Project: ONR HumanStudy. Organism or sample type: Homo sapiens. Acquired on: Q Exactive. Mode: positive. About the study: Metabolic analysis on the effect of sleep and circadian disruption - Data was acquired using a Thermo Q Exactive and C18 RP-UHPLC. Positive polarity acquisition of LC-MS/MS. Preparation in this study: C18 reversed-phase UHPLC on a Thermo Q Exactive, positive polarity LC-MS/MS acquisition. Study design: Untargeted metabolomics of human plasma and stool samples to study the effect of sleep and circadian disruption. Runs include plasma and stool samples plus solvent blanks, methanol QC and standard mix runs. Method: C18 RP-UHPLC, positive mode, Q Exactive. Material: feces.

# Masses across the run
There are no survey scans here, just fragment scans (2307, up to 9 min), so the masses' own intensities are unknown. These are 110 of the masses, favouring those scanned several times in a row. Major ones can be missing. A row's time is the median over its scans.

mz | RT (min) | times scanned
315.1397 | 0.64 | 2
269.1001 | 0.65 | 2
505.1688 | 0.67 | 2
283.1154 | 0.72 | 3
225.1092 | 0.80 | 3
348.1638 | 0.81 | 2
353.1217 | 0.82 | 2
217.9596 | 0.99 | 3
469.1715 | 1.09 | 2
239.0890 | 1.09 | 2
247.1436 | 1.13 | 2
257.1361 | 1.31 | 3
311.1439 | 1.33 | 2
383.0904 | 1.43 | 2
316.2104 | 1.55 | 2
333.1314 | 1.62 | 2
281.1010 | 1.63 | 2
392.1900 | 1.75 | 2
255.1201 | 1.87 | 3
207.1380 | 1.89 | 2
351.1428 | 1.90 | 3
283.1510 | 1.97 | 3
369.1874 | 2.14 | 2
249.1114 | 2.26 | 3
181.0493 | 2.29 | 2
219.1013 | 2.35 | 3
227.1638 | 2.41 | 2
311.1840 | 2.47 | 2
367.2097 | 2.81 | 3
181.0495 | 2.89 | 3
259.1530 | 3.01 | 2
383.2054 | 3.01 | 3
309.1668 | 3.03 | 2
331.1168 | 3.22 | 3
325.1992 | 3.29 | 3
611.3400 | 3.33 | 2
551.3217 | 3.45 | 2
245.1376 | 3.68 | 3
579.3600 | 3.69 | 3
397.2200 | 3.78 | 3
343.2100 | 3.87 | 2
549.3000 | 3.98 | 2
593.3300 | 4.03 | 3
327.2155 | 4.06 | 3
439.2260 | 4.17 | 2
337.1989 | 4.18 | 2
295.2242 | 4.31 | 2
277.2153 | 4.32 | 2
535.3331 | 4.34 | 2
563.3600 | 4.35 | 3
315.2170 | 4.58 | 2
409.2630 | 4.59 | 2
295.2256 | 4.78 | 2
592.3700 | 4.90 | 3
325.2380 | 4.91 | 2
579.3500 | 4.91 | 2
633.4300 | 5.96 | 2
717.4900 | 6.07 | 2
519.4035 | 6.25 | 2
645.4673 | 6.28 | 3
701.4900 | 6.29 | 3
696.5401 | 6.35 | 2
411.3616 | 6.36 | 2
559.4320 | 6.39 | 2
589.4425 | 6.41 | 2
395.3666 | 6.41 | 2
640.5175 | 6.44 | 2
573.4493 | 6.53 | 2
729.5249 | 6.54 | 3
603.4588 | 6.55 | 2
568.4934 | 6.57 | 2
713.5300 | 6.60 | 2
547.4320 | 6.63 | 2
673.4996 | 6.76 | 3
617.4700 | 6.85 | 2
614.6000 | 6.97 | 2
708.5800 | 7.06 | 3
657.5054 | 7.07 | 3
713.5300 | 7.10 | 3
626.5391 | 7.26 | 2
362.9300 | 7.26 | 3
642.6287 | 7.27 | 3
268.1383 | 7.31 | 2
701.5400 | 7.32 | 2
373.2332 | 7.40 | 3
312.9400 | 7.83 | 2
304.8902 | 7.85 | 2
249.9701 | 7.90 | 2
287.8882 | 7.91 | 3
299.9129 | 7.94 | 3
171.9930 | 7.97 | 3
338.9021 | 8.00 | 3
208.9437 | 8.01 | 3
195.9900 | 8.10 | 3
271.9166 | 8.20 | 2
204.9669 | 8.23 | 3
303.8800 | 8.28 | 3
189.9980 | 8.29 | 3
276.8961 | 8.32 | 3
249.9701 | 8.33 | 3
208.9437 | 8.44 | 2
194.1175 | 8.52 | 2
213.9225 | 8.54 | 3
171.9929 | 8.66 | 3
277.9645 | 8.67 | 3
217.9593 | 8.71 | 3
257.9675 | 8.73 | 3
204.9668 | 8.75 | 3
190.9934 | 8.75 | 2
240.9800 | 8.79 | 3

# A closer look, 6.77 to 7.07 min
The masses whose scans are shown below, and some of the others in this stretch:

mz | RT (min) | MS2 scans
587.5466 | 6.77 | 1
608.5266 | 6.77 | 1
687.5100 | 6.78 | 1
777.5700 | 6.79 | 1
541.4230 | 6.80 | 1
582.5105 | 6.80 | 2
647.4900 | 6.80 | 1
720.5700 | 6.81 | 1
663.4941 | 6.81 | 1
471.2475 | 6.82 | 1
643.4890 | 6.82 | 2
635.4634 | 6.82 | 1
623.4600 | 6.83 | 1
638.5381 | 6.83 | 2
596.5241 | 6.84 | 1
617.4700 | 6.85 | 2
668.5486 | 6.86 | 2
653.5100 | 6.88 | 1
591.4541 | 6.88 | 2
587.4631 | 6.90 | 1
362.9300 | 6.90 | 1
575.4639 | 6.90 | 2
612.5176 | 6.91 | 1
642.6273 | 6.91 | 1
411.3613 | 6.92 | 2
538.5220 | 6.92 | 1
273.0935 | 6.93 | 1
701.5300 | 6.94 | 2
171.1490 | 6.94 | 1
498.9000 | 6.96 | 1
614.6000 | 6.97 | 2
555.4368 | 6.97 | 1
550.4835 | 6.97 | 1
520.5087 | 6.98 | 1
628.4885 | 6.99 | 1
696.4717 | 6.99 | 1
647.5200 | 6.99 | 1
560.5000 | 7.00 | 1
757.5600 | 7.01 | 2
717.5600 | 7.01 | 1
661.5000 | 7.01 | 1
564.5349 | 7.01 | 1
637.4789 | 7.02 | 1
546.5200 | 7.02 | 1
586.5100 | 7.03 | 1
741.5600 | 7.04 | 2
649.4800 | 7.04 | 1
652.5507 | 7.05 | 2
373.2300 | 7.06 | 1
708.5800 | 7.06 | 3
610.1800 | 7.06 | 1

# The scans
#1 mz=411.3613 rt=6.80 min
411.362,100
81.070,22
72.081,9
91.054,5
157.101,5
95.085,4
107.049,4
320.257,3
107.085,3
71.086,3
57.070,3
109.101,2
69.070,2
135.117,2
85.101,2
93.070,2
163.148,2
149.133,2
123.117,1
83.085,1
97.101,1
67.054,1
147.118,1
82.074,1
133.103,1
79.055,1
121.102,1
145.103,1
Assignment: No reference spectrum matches. No formula scored well. By mass alone: 157.101 C12H13+, 149.133 C11H17+, 135.117 C10H15+, 123.117 C9H15+, 109.101 C8H13+, 107.085 C8H11+, 97.101 C7H13+, 95.085 C7H11+, 93.070 C7H9+, 91.054 C7H7+, 85.101 C6H13+, 83.085 C6H11+, 81.070 C6H9+, 79.055 C6H7+, 72.081 C4H10N+, 71.086 C5H11+, 69.070 C5H9+, 67.054 C5H7+, 57.070 C4H9+. Possible markers: 91.054 (benzyl or tropylium).

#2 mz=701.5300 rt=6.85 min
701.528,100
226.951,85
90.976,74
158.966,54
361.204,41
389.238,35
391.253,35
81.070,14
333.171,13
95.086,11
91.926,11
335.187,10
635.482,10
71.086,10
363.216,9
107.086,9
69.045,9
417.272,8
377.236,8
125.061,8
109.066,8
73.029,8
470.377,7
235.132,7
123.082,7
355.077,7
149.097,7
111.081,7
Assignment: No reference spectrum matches. No formula scored well. By mass alone: 125.061 C7H9O2+, 111.081 C7H11O+, 109.066 C7H9O+, 107.086 C8H11+, 95.086 C7H11+, 81.070 C6H9+, 73.029 C3H5O2+, 71.086 C5H11+, 69.045 C3H5N2+.

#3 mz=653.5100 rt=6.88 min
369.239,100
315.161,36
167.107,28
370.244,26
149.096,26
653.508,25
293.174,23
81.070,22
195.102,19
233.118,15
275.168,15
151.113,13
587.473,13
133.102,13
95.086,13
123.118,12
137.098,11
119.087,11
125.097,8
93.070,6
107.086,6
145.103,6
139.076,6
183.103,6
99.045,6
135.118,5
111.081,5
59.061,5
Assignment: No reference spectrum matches. Tentative formulas, best first: C37H69N2O7+, score 0.30. By mass alone: 123.118 C9H15+, 119.087 C9H11+, 111.081 C7H11O+, 107.086 C8H11+, 99.045 C5H7O2+, 95.086 C7H11+, 93.070 C7H9+, 81.070 C6H9+, 59.061 C2H7N2+.

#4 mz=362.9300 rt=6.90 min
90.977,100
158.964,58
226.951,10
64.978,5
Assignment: Likely salt cluster ion.

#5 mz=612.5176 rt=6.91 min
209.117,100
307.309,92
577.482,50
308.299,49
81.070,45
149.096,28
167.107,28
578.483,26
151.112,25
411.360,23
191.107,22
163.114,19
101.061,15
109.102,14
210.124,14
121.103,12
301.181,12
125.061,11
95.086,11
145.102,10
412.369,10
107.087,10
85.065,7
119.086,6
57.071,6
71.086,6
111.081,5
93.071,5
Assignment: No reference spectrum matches. No formula scored well. Neutral losses: H2O + NH3 to 577.482. By mass alone: 119.086 C9H11+, 109.102 C8H13+, 107.087 C8H11+, 101.061 C5H9O2+, 95.086 C7H11+, 93.071 C7H9+, 81.070 C6H9+, 71.086 C5H11+, 57.071 C4H9+.

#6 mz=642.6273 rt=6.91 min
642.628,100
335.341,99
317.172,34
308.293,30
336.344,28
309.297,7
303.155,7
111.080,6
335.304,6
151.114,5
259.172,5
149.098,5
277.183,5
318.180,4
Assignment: Ion formula probably C42H80N3O+.
Peak assignments:
  111.080 C7H11O+
  308.293 C20H38NO+
  335.304 C21H39N2O+
  335.341 C22H43N2+
  642.628 C42H80N3O+ (precursor)

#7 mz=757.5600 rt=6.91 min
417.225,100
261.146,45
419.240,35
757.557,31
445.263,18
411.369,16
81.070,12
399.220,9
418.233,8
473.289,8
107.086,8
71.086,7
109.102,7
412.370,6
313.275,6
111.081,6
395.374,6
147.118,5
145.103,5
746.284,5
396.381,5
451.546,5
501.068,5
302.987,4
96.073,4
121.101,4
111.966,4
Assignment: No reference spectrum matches. No formula scored well. By mass alone: 147.118 C11H15+, 109.102 C8H13+, 107.086 C8H11+, 81.070 C6H9+, 71.086 C5H11+.

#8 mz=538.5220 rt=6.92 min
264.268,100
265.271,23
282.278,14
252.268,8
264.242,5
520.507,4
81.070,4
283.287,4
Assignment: [M+H]+ of Cer 18:1;O2/16:0, C34H67NO3; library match, given at the level the spectrum supports. Double-bond positions are not determined. Belongs to ceramide.
Peak assignments:
  81.070 C6H9+
  252.268 C17H34N+
  264.268 C18H34N+
  282.278 C18H36NO+
  520.507 C34H66NO2+

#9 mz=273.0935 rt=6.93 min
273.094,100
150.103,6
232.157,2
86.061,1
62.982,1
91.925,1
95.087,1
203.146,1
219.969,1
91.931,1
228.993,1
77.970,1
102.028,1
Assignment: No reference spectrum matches. No formula scored well. By mass alone: 95.087 C7H11+.

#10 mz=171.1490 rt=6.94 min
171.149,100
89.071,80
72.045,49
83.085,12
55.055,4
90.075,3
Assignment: Likely formula C9H18N2O ([M+H]+, ion C9H19N2O+).
Structure candidates for C9H18N2O [M+H]+, most likely first:
  3-Cyclohexyl-1,1-dimethylurea, CN(C)C(=O)NC1CCCCC1: 28%
  other: 72%
Peak assignments:
  55.055 C4H7+
  72.045 C3H6NO+
  83.085 C6H11+
  89.071 C3H9N2O+
  171.149 C9H19N2O+ (precursor)

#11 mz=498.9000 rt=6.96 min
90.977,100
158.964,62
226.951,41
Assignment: Likely salt cluster ion.

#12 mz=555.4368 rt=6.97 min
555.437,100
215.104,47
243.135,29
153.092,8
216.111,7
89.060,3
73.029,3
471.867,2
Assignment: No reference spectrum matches. No formula scored well. By mass alone: 89.060 C4H9O2+, 73.029 C3H5O2+.

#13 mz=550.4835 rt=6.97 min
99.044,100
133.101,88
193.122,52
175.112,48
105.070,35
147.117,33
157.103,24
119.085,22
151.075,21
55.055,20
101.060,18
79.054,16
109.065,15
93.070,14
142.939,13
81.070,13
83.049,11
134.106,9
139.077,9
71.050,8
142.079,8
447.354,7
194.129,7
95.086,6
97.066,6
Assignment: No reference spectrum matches. Tentative formulas, best first: C34H64NO4+, score 0.50. By mass alone: 147.117 C11H15+, 133.101 C10H13+, 119.085 C9H11+, 105.070 C8H9+, 97.066 C6H9O+, 95.086 C7H11+, 93.070 C7H9+, 81.070 C6H9+, 79.054 C6H7+, 71.050 C4H7O+, 55.055 C4H7+.

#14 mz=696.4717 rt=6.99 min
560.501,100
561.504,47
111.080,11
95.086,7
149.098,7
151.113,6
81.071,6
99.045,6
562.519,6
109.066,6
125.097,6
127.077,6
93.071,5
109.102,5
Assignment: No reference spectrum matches. No formula scored well. By mass alone: 127.077 C7H11O2+, 109.102 C8H13+, 109.066 C7H9O+, 99.045 C5H7O2+, 95.086 C7H11+, 93.071 C7H9+, 81.071 C6H9+.

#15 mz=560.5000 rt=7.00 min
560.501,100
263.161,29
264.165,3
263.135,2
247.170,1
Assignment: Appears at about the same time as scan 8, and the two masses fit one molecule, C34H67NO3, as [M+H]+ there and [M+Na]+ here. Probably Cer 34:1;O2, C34H67NO3, as [M+Na]+. Another ion of the same compound would help confirm this.
Peak assignments:
  263.161 C14H24NaO3+
  560.501 C34H67NNaO3+ (precursor)

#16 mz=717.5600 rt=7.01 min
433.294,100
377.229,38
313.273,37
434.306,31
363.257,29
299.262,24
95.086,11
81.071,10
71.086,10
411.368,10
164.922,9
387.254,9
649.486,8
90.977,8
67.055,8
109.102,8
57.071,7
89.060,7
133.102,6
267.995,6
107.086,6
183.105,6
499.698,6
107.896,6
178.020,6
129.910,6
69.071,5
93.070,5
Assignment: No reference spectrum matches. Tentative formulas, best first: C39H77N2O9+, score 0.13. By mass alone: 133.102 C10H13+, 109.102 C8H13+, 107.086 C8H11+, 95.086 C7H11+, 93.070 C7H9+, 89.060 C4H9O2+, 81.071 C6H9+, 71.086 C5H11+, 69.071 C5H9+, 67.055 C5H7+, 57.071 C4H9+.

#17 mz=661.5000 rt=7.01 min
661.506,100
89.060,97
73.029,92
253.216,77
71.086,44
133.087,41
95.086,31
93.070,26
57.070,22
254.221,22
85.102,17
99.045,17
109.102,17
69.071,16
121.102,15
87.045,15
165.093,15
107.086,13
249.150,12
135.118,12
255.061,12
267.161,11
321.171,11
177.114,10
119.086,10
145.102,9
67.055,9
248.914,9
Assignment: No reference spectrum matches. No formula scored well. By mass alone: 119.086 C9H11+, 109.102 C8H13+, 107.086 C8H11+, 99.045 C5H7O2+, 95.086 C7H11+, 93.070 C7H9+, 89.060 C4H9O2+, 87.045 C4H7O2+, 85.102 C6H13+, 73.029 C3H5O2+, 71.086 C5H11+, 69.071 C5H9+, 67.055 C5H7+, 57.070 C4H9+. Possible markers: 89.060 (polyethylene glycol unit).

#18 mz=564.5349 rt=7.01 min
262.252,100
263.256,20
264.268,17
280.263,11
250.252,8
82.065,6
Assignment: Likely formula C36H69NO3 ([M+H]+, ion C36H70NO3+). Class: Sphingolipids.
Peak assignments:
  82.065 C5H8N+
  250.252 C17H32N+
  262.252 C18H32N+
  264.268 C18H34N+
  280.263 C18H34NO+

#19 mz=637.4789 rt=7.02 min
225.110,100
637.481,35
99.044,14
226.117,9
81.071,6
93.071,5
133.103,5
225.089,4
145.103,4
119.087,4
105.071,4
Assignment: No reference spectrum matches. No formula scored well. By mass alone: 93.071 C7H9+, 81.071 C6H9+.

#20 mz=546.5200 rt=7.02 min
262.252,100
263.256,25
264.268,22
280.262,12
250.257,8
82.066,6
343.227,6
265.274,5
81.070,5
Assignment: Elutes with scan 18, and the two masses fit one molecule, C36H69NO3, as [M+H]+ there and [M+H-H2O]+ here. A weak lead: Cer 36:2;O2, C36H69NO3, [M+H-H2O]+.
Peak assignments:
  81.070 C6H9+
  82.066 C5H8N+
  262.252 C18H32N+
  264.268 C18H34N+
  280.262 C18H34NO+

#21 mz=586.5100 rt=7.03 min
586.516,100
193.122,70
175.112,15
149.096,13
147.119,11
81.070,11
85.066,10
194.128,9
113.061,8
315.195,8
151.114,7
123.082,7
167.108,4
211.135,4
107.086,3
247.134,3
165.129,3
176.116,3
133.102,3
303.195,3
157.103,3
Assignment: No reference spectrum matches. No formula scored well. By mass alone: 113.061 C6H9O2+, 85.066 C5H9O+, 81.070 C6H9+.

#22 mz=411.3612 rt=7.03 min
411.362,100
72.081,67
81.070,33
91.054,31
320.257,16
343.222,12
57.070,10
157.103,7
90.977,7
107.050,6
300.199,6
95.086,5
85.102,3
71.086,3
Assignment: Ion formula probably C29H47O+. Another ion of the same compound would help confirm this.

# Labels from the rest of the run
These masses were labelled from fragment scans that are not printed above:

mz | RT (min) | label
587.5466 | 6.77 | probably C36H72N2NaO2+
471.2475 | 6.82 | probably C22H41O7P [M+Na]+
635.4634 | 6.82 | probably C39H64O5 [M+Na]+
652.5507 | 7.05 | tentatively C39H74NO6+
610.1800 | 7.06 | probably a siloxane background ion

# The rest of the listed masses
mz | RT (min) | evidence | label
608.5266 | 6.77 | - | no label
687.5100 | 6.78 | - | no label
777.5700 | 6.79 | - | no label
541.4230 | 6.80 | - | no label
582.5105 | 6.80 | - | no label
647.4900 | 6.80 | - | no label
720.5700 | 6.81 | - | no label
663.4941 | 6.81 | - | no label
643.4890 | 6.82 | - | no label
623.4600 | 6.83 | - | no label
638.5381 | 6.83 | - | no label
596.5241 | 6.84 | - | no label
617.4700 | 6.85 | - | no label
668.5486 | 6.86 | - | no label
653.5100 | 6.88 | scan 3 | no label
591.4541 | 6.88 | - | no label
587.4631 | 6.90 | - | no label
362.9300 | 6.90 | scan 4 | probably a salt cluster ion
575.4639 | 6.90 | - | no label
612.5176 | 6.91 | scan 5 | no label
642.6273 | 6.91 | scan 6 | tentatively C42H80N3O+
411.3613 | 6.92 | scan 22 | tentatively C29H47O+
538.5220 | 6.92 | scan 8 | putatively Cer 18:1;O2/16:0, C34H67NO3 [M+H]+
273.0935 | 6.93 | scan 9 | no label
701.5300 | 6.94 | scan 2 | no label
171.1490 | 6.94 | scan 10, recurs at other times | probably C9H18N2O [M+H]+ (perhaps background, or a peak's tail)
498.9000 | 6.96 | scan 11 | probably a salt cluster ion
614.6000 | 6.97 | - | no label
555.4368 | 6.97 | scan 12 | no label
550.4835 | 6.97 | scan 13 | no label
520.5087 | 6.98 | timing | probably [M+H-H2O]+ of the molecule that gives 538.5220 (putatively Cer 18:1;O2/16:0)
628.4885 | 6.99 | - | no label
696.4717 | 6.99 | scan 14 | no label
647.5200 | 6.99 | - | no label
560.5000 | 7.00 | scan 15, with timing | probably [M+Na]+ of the molecule that gives 538.5220 (putatively Cer 18:1;O2/16:0)
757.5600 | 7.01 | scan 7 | no label
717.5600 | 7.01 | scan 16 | no label
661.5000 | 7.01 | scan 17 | no label
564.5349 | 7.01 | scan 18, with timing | probably [M+H]+ of the molecule that gives 546.5200 (tentatively Cer 36:2;O2)
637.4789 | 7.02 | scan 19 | no label
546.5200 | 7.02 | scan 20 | tentatively Cer 36:2;O2, C36H69NO3 [M+H-H2O]+
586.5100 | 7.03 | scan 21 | no label
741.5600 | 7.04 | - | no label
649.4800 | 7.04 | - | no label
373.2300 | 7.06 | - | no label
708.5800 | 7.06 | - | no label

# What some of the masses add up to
- At 6.92 min, 3 masses probably come from one molecule, putatively Cer 18:1;O2/16:0 (C34H67NO3): 538.5220 [M+H]+, 560.5000 [M+Na]+ and 520.5087 [M+H-H2O]+.
- At 7.02 min, 2 masses probably come from one molecule, tentatively Cer 36:2;O2 (C36H69NO3): 546.5200 [M+H-H2O]+ and 564.5349 [M+H]+.